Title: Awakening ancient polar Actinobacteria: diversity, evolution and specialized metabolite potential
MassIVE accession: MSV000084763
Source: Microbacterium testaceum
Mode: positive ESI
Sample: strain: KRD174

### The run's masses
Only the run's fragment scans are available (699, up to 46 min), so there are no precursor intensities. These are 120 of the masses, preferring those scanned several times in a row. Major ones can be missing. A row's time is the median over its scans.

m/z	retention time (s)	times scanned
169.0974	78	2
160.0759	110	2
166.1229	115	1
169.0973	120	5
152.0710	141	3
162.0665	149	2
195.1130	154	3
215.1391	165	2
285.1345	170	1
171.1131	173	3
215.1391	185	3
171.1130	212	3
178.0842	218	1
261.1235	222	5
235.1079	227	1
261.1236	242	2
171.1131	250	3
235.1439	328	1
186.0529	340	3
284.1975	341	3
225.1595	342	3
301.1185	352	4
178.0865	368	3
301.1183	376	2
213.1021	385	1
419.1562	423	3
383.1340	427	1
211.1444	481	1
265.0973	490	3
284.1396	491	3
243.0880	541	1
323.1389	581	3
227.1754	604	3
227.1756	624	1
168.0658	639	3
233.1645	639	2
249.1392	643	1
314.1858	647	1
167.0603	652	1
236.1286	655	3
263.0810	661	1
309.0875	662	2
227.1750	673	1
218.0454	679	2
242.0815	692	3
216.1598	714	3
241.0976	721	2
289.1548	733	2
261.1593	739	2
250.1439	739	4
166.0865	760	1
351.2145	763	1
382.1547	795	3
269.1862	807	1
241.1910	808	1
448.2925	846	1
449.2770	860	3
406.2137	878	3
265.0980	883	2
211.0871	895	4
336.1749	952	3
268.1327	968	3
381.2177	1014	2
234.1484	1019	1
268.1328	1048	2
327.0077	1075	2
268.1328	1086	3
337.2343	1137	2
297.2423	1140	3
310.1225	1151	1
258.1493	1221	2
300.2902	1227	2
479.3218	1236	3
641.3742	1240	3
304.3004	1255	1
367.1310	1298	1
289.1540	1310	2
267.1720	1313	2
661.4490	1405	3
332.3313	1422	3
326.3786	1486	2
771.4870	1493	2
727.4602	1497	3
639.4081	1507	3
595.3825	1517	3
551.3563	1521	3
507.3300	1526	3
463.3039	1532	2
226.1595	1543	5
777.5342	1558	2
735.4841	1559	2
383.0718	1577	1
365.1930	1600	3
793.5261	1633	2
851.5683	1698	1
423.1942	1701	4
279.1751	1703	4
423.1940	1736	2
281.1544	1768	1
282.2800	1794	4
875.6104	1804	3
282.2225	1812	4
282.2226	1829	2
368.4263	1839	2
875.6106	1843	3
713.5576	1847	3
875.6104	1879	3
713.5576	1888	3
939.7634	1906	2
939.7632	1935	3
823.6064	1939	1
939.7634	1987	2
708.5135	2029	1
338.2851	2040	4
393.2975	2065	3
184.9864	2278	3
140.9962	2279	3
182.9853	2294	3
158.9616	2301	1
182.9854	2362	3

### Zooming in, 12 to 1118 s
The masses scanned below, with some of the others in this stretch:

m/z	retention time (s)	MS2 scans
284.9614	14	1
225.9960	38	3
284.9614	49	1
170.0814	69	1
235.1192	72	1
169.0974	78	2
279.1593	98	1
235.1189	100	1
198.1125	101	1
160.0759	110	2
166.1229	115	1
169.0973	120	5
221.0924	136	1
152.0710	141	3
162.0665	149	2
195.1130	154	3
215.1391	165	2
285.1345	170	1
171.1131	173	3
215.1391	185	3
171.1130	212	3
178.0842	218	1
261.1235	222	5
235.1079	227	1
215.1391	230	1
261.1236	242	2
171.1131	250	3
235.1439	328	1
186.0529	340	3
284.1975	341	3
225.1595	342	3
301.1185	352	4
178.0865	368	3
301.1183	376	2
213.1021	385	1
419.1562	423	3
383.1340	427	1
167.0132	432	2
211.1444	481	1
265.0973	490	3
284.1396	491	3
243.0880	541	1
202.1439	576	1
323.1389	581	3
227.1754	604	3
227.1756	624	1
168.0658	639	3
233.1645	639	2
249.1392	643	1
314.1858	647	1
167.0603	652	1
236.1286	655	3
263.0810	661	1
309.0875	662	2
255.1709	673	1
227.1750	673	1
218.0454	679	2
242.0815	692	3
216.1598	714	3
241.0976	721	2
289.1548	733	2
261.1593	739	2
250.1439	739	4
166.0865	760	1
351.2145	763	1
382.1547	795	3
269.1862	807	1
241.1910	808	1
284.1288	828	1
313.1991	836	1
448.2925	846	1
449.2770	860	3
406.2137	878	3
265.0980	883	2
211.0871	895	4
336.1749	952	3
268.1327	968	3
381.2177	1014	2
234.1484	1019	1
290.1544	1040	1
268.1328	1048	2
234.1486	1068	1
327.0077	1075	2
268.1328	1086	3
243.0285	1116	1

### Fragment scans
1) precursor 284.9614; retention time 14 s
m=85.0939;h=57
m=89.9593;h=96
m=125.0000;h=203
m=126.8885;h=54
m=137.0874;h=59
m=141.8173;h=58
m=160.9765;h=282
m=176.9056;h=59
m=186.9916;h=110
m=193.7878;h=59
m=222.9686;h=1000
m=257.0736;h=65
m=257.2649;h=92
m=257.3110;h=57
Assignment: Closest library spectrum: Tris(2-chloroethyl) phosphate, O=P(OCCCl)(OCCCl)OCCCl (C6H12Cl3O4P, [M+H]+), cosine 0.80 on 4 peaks; too weak to name it.

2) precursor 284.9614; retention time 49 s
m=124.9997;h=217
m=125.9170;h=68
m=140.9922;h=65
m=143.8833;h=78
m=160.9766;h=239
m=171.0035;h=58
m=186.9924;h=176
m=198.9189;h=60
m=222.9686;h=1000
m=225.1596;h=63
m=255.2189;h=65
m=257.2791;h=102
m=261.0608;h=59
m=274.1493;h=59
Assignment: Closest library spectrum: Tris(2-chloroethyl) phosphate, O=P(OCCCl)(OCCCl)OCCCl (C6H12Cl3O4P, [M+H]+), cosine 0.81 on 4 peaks; too weak to name it.

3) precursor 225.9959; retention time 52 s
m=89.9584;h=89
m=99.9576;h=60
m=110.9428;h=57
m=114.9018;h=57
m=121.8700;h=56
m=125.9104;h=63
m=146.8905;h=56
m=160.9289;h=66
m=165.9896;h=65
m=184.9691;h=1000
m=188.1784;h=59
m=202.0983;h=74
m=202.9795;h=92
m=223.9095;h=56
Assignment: Reads as inorganic or metal-containing ion. Estimated probability 0.65.

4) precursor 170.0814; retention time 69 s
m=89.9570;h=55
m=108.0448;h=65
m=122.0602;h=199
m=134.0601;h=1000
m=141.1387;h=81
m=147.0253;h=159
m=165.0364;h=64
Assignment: Ion C8H12NO3+, likely [M+H]+ of C8H11NO3; structure open. Estimated probability 0.86.
Possible structures for C8H11NO3 [M+H]+ (probability):
- pyridoxine, Cc1ncc(CO)c(CO)c1O 0.39
- MR93B, CC(O)C(=Cc1cocn1)CO 0.04
- 3-[hydroxy(2-hydroxyethyl)amino]phenol, OCCN(O)c1cccc(O)c1 0.04
- other 0.53
Peak assignments:
- 108.0448 C6H6NO+ (C2H6O2 lost)
- 122.0602 C7H8NO+ (CH4O2 lost)
- 134.0601 C8H8NO+ (2 H2O lost)

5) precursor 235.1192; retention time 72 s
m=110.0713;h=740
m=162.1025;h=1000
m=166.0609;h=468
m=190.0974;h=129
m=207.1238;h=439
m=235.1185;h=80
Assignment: C11H14N4O2, [M+H]+: Cyclo(his-pro) or an isomer (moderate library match). C1CCN2C(=O)C(Cc3cnc[nH]3)NC(=O)C12. Belongs to Organic acids and derivatives / Carboxylic acids and derivatives.
Peak assignments:
- 110.0713 C5H8N3+
- 162.1025 C9H12N3+ (C2H3NO2 lost)
- 166.0609 C7H8N3O2+ (C4H7N lost)
- 190.0974 C10H12N3O+ (CH3NO lost)
- 207.1238 C10H15N4O+ (CO lost)
- 235.1185 C11H15N4O2+ precursor

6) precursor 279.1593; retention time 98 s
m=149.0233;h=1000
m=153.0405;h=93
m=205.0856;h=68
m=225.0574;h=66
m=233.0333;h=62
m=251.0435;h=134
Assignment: [M+H]+ of C16H22O4; a weak lead is Dibutyl phthalate, CCCCOC(=O)c1ccccc1C(=O)OCCCC or something close to it. Estimated probability 0.56. Likely class: Benzene and substituted derivatives.
Possible structures for C16H22O4 [M+H]+ (probability):
- Dibutyl phthalate, CCCCOC(=O)c1ccccc1C(=O)OCCCC 0.26
- Butyl isobutyl phthalate, CCCCOC(=O)c1ccccc1C(=O)OCC(C)C 0.04
- other 0.70
Peak assignments:
- 149.0233 C8H5O3+
- 205.0856 C12H13O3+ (C4H10O lost)

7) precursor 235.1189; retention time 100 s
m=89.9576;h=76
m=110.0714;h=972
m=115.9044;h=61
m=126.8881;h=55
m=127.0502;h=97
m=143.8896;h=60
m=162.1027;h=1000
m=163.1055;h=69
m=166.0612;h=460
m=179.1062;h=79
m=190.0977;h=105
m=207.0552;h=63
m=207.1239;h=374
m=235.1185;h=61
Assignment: Tentatively Cyclo(his-pro), O=C1C(Cc2cnc[nH]2)N=C(O)C2CCCN12 (C11H14N4O2, [M+H]+). Estimated probability 0.56. Likely class: Carboxylic acids and derivatives.
Possible structures (probability):
- Cyclo(his-pro), O=C1C(Cc2cnc[nH]2)N=C(O)C2CCCN12 as [M+H]+ 0.56
- Pro-His, O=C(O)C(Cc1cnc[nH]1)NC(=O)C1CCCN1 as [M+H-H2O]+ 0.05
- other 0.39
Peak assignments:
- 110.0714 C5H8N3+
- 127.0502 C5H7N2O2+
- 162.1027 C9H12N3+ (C2H3NO2 lost)
- 166.0612 C7H8N3O2+ (C4H7N lost)
- 190.0977 C10H12N3O+ (CH3NO lost)
- 207.1239 C10H15N4O+ (CO lost)
- 235.1185 C11H15N4O2+ precursor

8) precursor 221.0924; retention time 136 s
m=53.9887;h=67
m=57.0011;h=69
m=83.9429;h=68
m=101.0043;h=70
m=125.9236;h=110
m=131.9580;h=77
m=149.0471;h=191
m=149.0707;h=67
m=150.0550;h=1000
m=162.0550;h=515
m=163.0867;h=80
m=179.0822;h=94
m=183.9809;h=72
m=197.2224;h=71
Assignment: Ion formula probably C11H13N2O3+. Estimated probability 0.63.
Peak assignments:
- 149.0471 C8H7NO2+•
- 149.0707 C8H9N2O+ (C3H4O2 lost)
- 150.0550 C8H8NO2+ (C3H5NO lost)
- 162.0550 C9H8NO2+ (C2H5NO lost)
- 163.0867 C9H11N2O+ (C2H2O2 lost)
- 179.0822 C9H11N2O2+ (C2H2O lost)

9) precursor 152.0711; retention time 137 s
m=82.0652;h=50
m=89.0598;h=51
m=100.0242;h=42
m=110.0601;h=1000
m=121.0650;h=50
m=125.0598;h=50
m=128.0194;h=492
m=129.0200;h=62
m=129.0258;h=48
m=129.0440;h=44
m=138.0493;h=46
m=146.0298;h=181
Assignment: Ion C8H10NO2+, likely [M+H]+ of C8H9NO2; structure open. Estimated probability 0.81.
Possible structures for C8H9NO2 [M+H]+ (probability):
- Acetaminophen, CC(=O)Nc1ccc(O)cc1 0.12
- 3-Acetamidophenol, CC(=O)Nc1cccc(O)c1 0.03
- other 0.85
Peak assignments:
- 82.0652 C5H8N+ (C3H2O2 lost)
- 110.0601 C6H8NO+ (C2H2O lost)
- 125.0598 C7H9O2+ (HCN lost)

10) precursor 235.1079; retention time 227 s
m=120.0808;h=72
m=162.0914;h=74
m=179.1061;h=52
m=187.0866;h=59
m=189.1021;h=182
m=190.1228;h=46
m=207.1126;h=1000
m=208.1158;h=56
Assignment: Tentative formulas, best first: C12H15N2O3+, score 0.52. If right, neutral C12H14N2O3, [M+H]+. Assuming C12H15N2O3+: fragments: 207.1126 C11H15N2O2+, 189.1021 C11H13N2O+, 187.0866 C11H11N2O+, 179.1061 C11H15O2+, 162.0914 C10H12NO+, 120.0808 C8H10N+. Neutral losses: CO to 207.1126, CH2O2 to 189.1021.

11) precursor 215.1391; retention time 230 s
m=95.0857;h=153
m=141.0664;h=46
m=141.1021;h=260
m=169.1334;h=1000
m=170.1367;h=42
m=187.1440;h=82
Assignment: Ion formula probably C10H19N2O3+. Estimated probability 0.68.
Possible structures for C10H18N2O3 [M+H]+ (probability):
- Dethiobiotin, CC1NC(=O)NC1CCCCCC(=O)O 0.08
- 3-butan-2-yl-6-(1-hydroxyethyl)piperazine-2,5-dione, CCC(C)C1NC(=O)C(C(C)O)NC1=O (in silico) 0.06
- CC(C)CC1NC(=O)C(C(C)O)NC1=O 0.04
- other 0.82
Peak assignments:
- 95.0857 C7H11+
- 141.0664 C6H9N2O2+ (C4H10O lost)
- 141.1021 C7H13N2O+ (C3H6O2 lost)
- 169.1334 C9H17N2O+ (CH2O2 lost)
- 187.1440 C9H19N2O2+ (CO lost)

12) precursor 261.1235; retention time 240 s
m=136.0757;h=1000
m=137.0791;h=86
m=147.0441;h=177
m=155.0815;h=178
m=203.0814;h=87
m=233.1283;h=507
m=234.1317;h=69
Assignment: Composition C14H17N2O3+; not identified further. Estimated probability 0.98. Likely class: Carboxylic acids and derivatives.
Peak assignments:
- 136.0757 C8H10NO+
- 147.0441 C9H7O2+
- 155.0815 C7H11N2O2+
- 203.0814 C11H11N2O2+ (C3H6O lost)
- 233.1283 C13H17N2O2+ (CO lost)

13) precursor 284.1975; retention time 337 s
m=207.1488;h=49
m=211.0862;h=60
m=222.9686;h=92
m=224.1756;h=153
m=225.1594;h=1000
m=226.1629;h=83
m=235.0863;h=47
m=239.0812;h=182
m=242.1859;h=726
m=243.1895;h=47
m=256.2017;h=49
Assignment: Composition C14H26N3O3+; not identified further. Estimated probability 0.99.
Possible structures for C14H25N3O3 [M+H]+ (probability):
- CC(=O)NCCCCC1NC(=O)C(CC(C)C)NC1=O (in silico) 0.13
- other 0.87
Peak assignments:
- 207.1488 C12H19N2O+ (C2H7NO2 lost)
- 224.1756 C12H22N3O+ (C2H4O2 lost)
- 225.1594 C12H21N2O2+ (C2H5NO lost)
- 242.1859 C12H24N3O2+ (C2H2O lost)
- 256.2017 C13H26N3O2+ (CO lost)

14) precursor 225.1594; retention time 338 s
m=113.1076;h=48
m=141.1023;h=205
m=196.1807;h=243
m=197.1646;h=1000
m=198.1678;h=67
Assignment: Neutral losses: CO to 197.1646. Low-mass fragments fit 141.1023 C7H13N2O+.

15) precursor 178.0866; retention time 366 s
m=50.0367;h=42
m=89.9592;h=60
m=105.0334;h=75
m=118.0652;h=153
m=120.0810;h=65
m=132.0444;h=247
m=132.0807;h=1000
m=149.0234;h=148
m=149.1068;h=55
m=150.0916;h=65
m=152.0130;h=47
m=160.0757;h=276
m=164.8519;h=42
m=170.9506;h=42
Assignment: Composition C10H12NO2+; not identified further. Estimated probability 0.99.
Peak assignments:
- 105.0334 C7H5O+ (C3H7NO lost)
- 118.0652 C8H8N+ (C2H4O2 lost)
- 120.0810 C8H10N+ (C2H2O2 lost)
- 132.0444 C8H6NO+ (C2H6O lost)
- 132.0807 C9H10N+ (CH2O2 lost)
- 150.0916 C9H12NO+ (CO lost)
- 160.0757 C10H10NO+ (H2O lost)

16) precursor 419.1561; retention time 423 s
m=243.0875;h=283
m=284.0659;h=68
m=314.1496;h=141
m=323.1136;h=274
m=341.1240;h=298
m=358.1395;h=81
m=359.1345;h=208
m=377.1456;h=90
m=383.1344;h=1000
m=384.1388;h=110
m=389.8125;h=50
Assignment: Neutral losses: 2 H2O to 383.1344, C2H4O2 to 359.1345.

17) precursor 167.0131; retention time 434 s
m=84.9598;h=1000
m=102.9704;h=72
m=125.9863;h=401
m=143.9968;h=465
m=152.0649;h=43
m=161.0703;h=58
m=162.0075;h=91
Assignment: Reads as inorganic or metal-containing ion. Estimated probability 0.80.

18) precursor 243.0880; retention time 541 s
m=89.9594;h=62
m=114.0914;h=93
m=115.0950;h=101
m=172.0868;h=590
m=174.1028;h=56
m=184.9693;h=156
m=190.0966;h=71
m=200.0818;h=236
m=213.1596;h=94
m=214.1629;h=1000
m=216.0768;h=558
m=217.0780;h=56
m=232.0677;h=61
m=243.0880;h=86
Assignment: Ion formula probably C12H11N4O2+. Estimated probability 0.89. Likely class: Pteridines and derivatives.
Peak assignments:
- 172.0868 C10H10N3+ (C2HNO2 lost)
- 200.0818 C11H10N3O+ (HNCO lost)
- 216.0768 C11H10N3O2+ (HCN lost)
- 243.0880 C12H11N4O2+ precursor

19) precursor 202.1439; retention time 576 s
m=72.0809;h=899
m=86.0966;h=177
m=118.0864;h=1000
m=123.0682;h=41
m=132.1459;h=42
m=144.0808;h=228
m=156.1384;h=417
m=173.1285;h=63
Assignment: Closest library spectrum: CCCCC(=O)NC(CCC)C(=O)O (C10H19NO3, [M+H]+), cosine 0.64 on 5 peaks; too weak to name it. Tentative formulas, best first: C10H20NO3+, score 0.63. If right, neutral C10H19NO3, [M+H]+. Assuming C10H20NO3+: fragments: 156.1384 C9H18NO+, 118.0864 C5H12NO2+, 86.0966 C5H12N+, 72.0809 C4H10N+. Neutral losses: CH2O2 to 156.1384.

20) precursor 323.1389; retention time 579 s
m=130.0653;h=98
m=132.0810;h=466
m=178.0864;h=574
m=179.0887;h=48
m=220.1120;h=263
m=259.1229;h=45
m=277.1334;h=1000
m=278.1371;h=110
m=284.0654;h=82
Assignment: Ion C19H19N2O3+, likely [M+H]+ of C19H18N2O3; structure open. Estimated probability 0.98. Likely class: Carboxylic acids and derivatives.
Peak assignments:
- 130.0653 C9H8N+
- 132.0810 C9H10N+
- 178.0864 C10H12NO2+
- 220.1120 C16H14N+
- 259.1229 C18H15N2+ (CH2O2 + H2O lost)
- 277.1334 C18H17N2O+ (CH2O2 lost)

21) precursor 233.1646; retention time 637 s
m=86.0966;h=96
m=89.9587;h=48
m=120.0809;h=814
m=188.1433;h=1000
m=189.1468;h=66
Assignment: Composition C14H21N2O+; not identified further. Estimated probability 0.99. Likely class: Carboxylic acids and derivatives.
Peak assignments:
- 86.0966 C5H12N+
- 120.0809 C8H10N+
- 188.1433 C13H18N+ (CH3NO lost)

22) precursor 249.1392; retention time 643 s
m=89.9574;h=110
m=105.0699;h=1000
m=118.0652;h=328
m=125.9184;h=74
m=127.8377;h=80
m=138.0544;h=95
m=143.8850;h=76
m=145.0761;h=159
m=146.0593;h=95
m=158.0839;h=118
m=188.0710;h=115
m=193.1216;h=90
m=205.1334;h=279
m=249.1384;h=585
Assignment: Ion formula probably C17H17N2+. Estimated probability 0.59.
Peak assignments:
- 105.0699 C8H9+
- 118.0652 C8H8N+
- 145.0761 C9H9N2+
- 158.0839 C10H10N2+•
- 249.1384 C17H17N2+ precursor

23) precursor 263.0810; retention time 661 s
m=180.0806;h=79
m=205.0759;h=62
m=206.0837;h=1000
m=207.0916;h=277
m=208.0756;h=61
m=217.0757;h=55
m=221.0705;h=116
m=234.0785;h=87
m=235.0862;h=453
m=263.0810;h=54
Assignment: Ion C16H11N2O2+, likely [M+H]+ of C16H10N2O2; structure open. Estimated probability 0.95.
Possible structures for C16H10N2O2 [M+H]+ (probability):
- Styelsamine C, O=Cc1cc(O)c2nccc3c2c1Nc1ccccc1-3 0.35
- 3,8-dihydroindolo[7,6-g]indole-1,6-dicarbaldehyde, O=Cc1c[nH]c2c1ccc1c2ccc2c(C=O)c[nH]c21 0.07
- 2,3-bis(furan-2-yl)quinoxaline, c1coc(-c2nc3ccccc3nc2-c2ccco2)c1 0.06
- other 0.52
Peak assignments:
- 180.0806 C13H10N+ (C3HNO2 lost)
- 205.0759 C14H9N2+ (C2H2O2 lost)
- 206.0837 C14H10N2+•
- 207.0916 C14H11N2+ (C2O2 lost)
- 208.0756 C14H10NO+ (C2HNO lost)
- 217.0757 C15H9N2+ (CH2O2 lost)
- 221.0705 C14H9N2O+ (C2H2O lost)
- 235.0862 C15H11N2O+ (CO lost)
- 263.0810 C16H11N2O2+ precursor

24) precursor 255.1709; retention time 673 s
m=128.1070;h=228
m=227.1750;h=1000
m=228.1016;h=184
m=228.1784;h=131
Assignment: Ion formula probably C13H23N2O3+. Estimated probability 0.73. Likely class: Carboxylic acids and derivatives.
Peak assignments:
- 128.1070 C7H14NO+
- 227.1750 C12H23N2O2+ (CO lost)

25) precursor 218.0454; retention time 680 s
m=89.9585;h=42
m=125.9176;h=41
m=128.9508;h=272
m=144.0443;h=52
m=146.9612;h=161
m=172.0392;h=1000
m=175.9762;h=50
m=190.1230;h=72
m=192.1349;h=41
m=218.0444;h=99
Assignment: Tentative formulas, best first: C11H8NO4+, score 0.72. If right, neutral C11H7NO4, [M+H]+. Assuming C11H8NO4+: peaks explained: 172.0392 C10H6NO2+, 144.0443 C9H6NO+. Neutral losses: CH2O2 to 172.0392.

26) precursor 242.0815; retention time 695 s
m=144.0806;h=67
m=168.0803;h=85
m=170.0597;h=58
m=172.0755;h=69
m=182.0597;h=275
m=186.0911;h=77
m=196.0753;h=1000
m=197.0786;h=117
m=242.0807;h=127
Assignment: Ion C14H12NO3+; neutral C14H11NO3, RDBE 10; structure open.
Peak assignments:
- 144.0806 C10H10N+ (C4H2O3 lost)
- 168.0803 C12H10N+ (C2H2O3 lost)
- 170.0597 C11H8NO+ (C3H4O2 lost)
- 172.0755 C11H10NO+ (C3H2O2 lost)
- 182.0597 C12H8NO+ (C2H4O2 lost)
- 186.0911 C12H12NO+ (C2O2 lost)
- 196.0753 C13H10NO+ (CH2O2 lost)
- 242.0807 C14H12NO3+ precursor

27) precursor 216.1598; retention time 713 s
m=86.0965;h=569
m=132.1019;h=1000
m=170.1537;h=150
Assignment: Ion C11H22NO3+, likely [M+H]+ of C11H21NO3; structure open. Estimated probability 0.99. Likely class: Carboxylic acids and derivatives.
Possible structures for C11H21NO3 [M+H]+ (probability):
- 4-methyl-2-(3-methylbutanoylamino)pentanoic acid, CC(C)CC(=O)NC(CC(C)C)C(=O)O (in silico) 0.05
- 4-methyl-2-(2-methylbutanoylamino)pentanoic acid, CCC(C)C(=O)NC(CC(C)C)C(=O)O 0.05
- other 0.90
Peak assignments:
- 86.0965 C5H12N+
- 132.1019 C6H14NO2+ (C5H8O lost)
- 170.1537 C10H20NO+ (CH2O2 lost)

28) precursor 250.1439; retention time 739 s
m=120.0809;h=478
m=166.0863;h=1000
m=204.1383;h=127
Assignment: Composition C14H20NO3+; not identified further. Estimated probability 1.00. Likely class: Carboxylic acids and derivatives.
Peak assignments:
- 120.0809 C8H10N+
- 166.0863 C9H12NO2+ (C5H8O lost)
- 204.1383 C13H18NO+ (CH2O2 lost)

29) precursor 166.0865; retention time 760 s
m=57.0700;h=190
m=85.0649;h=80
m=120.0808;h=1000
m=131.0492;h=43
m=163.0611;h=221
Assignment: Ion C9H12NO2+, likely [M+H]+ of C9H11NO2; structure open. Estimated probability 0.96.
Possible structures for C9H11NO2 [M+H]+ (probability):
- Phenylalanine, NC(Cc1ccccc1)C(=O)O 0.39
- other 0.61
Peak assignments:
- 57.0700 C4H9+
- 85.0649 C5H9O+ (C4H3NO lost)
- 120.0808 C8H10N+ (CH2O2 lost)
- 131.0492 C9H7O+ (H2O + NH3 lost)

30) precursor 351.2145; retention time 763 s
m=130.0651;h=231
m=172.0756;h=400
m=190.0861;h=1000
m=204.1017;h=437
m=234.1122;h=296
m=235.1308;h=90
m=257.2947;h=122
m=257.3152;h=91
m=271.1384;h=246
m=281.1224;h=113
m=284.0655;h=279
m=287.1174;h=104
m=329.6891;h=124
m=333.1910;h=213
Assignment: Tentative formulas, best first: C15H31N2O7+, score 0.10. Low-mass fragments fit 130.0651 C9H8N+.

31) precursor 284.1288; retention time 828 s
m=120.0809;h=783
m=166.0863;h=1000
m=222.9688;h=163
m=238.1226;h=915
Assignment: Likely O=C(Cc1ccccc1)NC(Cc1ccccc1)C(=O)O (C17H17NO3, [M+H]+). Estimated probability 0.88. Likely class: Carboxylic acids and derivatives.
Possible structures for C17H17NO3 [M+H]+ (probability):
- O=C(Cc1ccccc1)NC(Cc1ccccc1)C(=O)O 0.88
- other 0.12
Peak assignments:
- 120.0809 C8H10N+ phenylalanine immonium
- 166.0863 C9H12NO2+ from *NC(Cc1ccccc1)C(=O)O
- 238.1226 C16H16NO+ (CH2O2 lost)

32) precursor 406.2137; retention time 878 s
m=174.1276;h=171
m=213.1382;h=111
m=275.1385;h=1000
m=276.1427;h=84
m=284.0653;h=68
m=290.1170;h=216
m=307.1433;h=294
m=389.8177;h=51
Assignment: Ion C24H28N3O3+, likely [M+H]+ of C24H27N3O3; structure open. Estimated probability 0.94.
Possible structures for C24H27N3O3 [M+H]+ (probability):
- CC(C)C(NC(=O)C1Cc2c([nH]c3ccccc23)C(Cc2ccccc2)N1)C(=O)O (in silico) 0.16
- CC(C)C1NC(C(=O)NC(Cc2ccccc2)C(=O)O)Cc2c1[nH]c1ccccc21 (in silico) 0.03
- other 0.81
Peak assignments:
- 174.1276 C12H16N+
- 213.1382 C14H17N2+
- 275.1385 C15H19N2O3+
- 290.1170 C19H16NO2+

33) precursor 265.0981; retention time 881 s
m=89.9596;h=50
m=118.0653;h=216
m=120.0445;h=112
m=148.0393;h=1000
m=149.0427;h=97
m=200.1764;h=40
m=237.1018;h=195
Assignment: Tentative formulas, best first: C16H13N2O2+, score 0.68. If right, neutral C16H12N2O2, [M+H]+. Assuming C16H13N2O2+: assigned product ions: 237.1018 C15H13N2O+, 148.0393 C8H6NO2+, 120.0445 C7H6NO+, 118.0653 C8H8N+. Neutral losses: CO to 237.1018.

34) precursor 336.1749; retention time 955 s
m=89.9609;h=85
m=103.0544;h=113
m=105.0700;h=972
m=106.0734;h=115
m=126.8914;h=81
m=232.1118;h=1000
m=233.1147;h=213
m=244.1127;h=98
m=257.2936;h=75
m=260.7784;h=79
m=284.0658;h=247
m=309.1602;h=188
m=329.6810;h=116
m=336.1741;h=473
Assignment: Low-mass fragments fit 105.0700 C8H9+, 103.0544 C8H7+.

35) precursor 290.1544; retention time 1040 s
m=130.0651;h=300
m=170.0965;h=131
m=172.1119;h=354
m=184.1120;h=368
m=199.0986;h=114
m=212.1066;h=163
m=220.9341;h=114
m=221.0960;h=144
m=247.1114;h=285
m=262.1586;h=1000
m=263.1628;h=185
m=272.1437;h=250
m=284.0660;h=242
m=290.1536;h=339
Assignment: Formula only (level 4): C20H19NO, [M+H]+.
Peak assignments:
- 130.0651 C9H8N+
- 170.0965 C12H12N+
- 172.1119 C12H14N+
- 184.1120 C13H14N+
- 199.0986 C13H13NO+•
- 212.1066 C14H14NO+ (C6H6 lost)
- 221.0960 C16H13O+ (C4H7N lost)
- 247.1114 C18H15O+ (C2H5N lost)
- 262.1586 C19H20N+ (CO lost)
- 272.1437 C20H18N+ (H2O lost)
- 290.1536 C20H20NO+ precursor

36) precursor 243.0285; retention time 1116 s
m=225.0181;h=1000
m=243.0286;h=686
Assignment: Tentative formulas, best first: C8H8ClN4O3+, score 0.30. Neutral losses: H2O to 225.0181.

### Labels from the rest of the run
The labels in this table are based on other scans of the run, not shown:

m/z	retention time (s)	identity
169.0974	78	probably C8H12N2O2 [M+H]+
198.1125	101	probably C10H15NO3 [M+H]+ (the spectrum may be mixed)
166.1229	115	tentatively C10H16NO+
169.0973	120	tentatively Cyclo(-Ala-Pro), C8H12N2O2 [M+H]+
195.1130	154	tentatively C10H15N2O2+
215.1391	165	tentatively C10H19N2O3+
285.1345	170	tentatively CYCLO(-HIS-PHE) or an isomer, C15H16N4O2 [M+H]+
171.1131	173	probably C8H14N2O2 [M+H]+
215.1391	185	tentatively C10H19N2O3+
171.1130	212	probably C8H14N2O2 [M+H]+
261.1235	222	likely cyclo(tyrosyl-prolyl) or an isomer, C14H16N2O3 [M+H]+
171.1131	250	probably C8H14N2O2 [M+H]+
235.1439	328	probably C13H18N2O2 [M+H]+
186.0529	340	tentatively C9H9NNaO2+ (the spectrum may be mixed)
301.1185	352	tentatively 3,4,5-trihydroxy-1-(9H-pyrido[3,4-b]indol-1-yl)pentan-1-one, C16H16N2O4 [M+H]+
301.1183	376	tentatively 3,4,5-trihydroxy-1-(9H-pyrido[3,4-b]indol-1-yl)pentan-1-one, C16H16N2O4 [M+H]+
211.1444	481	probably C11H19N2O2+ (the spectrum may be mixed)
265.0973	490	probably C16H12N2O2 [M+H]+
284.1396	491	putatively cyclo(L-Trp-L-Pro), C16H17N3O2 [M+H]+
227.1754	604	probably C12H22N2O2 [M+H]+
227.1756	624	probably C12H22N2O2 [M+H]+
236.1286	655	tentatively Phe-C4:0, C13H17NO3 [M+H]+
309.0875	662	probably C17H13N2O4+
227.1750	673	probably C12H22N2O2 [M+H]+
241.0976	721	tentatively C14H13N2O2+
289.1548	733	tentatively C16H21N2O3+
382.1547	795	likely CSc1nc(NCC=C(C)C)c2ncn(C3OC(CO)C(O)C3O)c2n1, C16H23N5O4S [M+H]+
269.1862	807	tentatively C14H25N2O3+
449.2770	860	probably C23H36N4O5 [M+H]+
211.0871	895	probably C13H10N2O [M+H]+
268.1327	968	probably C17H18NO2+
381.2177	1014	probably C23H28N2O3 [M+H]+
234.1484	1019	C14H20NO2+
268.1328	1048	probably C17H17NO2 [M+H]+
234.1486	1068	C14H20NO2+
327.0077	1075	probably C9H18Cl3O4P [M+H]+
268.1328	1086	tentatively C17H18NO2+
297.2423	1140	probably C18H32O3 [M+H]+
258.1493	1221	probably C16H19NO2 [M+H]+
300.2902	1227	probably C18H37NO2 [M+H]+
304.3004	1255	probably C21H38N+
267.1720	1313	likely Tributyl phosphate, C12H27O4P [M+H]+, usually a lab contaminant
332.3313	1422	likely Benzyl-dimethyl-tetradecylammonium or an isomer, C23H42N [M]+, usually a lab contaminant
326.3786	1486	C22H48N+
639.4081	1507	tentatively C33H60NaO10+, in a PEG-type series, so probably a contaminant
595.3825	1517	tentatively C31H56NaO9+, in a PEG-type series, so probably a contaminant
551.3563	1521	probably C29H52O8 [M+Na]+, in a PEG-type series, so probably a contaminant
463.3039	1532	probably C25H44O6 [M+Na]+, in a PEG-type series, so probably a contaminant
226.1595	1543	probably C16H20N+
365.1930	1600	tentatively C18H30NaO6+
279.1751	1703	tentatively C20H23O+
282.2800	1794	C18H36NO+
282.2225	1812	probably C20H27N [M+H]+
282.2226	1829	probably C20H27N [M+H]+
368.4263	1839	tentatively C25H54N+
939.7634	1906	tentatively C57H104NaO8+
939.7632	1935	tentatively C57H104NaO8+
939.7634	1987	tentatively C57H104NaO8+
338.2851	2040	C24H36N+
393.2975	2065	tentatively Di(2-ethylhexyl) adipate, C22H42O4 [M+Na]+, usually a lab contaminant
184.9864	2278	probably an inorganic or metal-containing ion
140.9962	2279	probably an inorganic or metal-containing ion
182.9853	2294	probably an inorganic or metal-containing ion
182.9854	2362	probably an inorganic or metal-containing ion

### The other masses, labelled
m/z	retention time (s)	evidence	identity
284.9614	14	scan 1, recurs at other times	no label (perhaps background, or a peak's tail)
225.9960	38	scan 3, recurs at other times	probably an inorganic or metal-containing ion (perhaps background, or a peak's tail)
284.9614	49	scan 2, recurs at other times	no label (perhaps background, or a peak's tail)
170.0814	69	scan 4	probably C8H11NO3 [M+H]+
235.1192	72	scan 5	tentatively Cyclo(his-pro) or an isomer, C11H14N4O2 [M+H]+
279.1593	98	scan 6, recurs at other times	tentatively Dibutyl phthalate or an isomer, C16H22O4 [M+H]+, usually a lab contaminant (perhaps background, or a peak's tail)
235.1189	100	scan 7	tentatively Cyclo(his-pro), C11H14N4O2 [M+H]+
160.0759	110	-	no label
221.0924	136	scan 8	tentatively C11H13N2O3+
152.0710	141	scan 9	probably C8H9NO2 [M+H]+
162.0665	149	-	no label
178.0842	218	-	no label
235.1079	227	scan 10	no label
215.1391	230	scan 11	tentatively C10H19N2O3+
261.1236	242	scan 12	C14H17N2O3+
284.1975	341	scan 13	C14H26N3O3+
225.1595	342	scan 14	no label
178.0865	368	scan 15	C10H12NO2+
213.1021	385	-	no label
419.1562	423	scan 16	no label
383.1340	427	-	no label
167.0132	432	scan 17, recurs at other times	probably an inorganic or metal-containing ion (perhaps background, or a peak's tail)
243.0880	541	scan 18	tentatively C12H11N4O2+
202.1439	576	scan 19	no label
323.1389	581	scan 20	probably C19H18N2O3 [M+H]+
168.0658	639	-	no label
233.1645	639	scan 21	C14H21N2O+
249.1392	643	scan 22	tentatively C17H17N2+
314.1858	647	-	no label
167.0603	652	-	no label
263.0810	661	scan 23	probably C16H10N2O2 [M+H]+
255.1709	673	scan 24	tentatively C13H23N2O3+
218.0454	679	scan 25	no label
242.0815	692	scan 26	C14H12NO3+
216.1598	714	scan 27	probably C11H21NO3 [M+H]+
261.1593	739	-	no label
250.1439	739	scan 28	C14H20NO3+
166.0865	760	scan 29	probably C9H11NO2 [M+H]+
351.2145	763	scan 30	no label
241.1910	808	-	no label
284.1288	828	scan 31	likely O=C(Cc1ccccc1)NC(Cc1ccccc1)C(=O)O, C17H17NO3 [M+H]+
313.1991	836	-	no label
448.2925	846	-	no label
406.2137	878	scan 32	probably C24H27N3O3 [M+H]+
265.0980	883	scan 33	no label
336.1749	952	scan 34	no label
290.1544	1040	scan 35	probably C20H19NO [M+H]+
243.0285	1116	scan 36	no label
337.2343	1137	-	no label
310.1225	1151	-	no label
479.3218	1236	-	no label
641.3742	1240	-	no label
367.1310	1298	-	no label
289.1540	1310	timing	probably [M+Na]+ of the molecule that gives 267.1720 (likely Tributyl phosphate), usually a lab contaminant
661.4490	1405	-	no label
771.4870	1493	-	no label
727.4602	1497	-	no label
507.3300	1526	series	likely a PEG-type polymer or detergent, one of a series 44.026 Da apart in neutral mass
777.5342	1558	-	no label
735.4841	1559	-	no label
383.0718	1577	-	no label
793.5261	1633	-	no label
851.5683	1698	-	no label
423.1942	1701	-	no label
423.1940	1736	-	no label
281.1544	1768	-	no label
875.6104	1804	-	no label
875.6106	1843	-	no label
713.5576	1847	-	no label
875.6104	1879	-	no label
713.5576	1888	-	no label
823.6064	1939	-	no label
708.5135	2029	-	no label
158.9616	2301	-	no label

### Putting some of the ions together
- At 1313 s, 2 masses probably come from one molecule, likely Tributyl phosphate (C12H27O4P), usually a lab contaminant: 267.1720 [M+H]+ and 289.1540 [M+Na]+.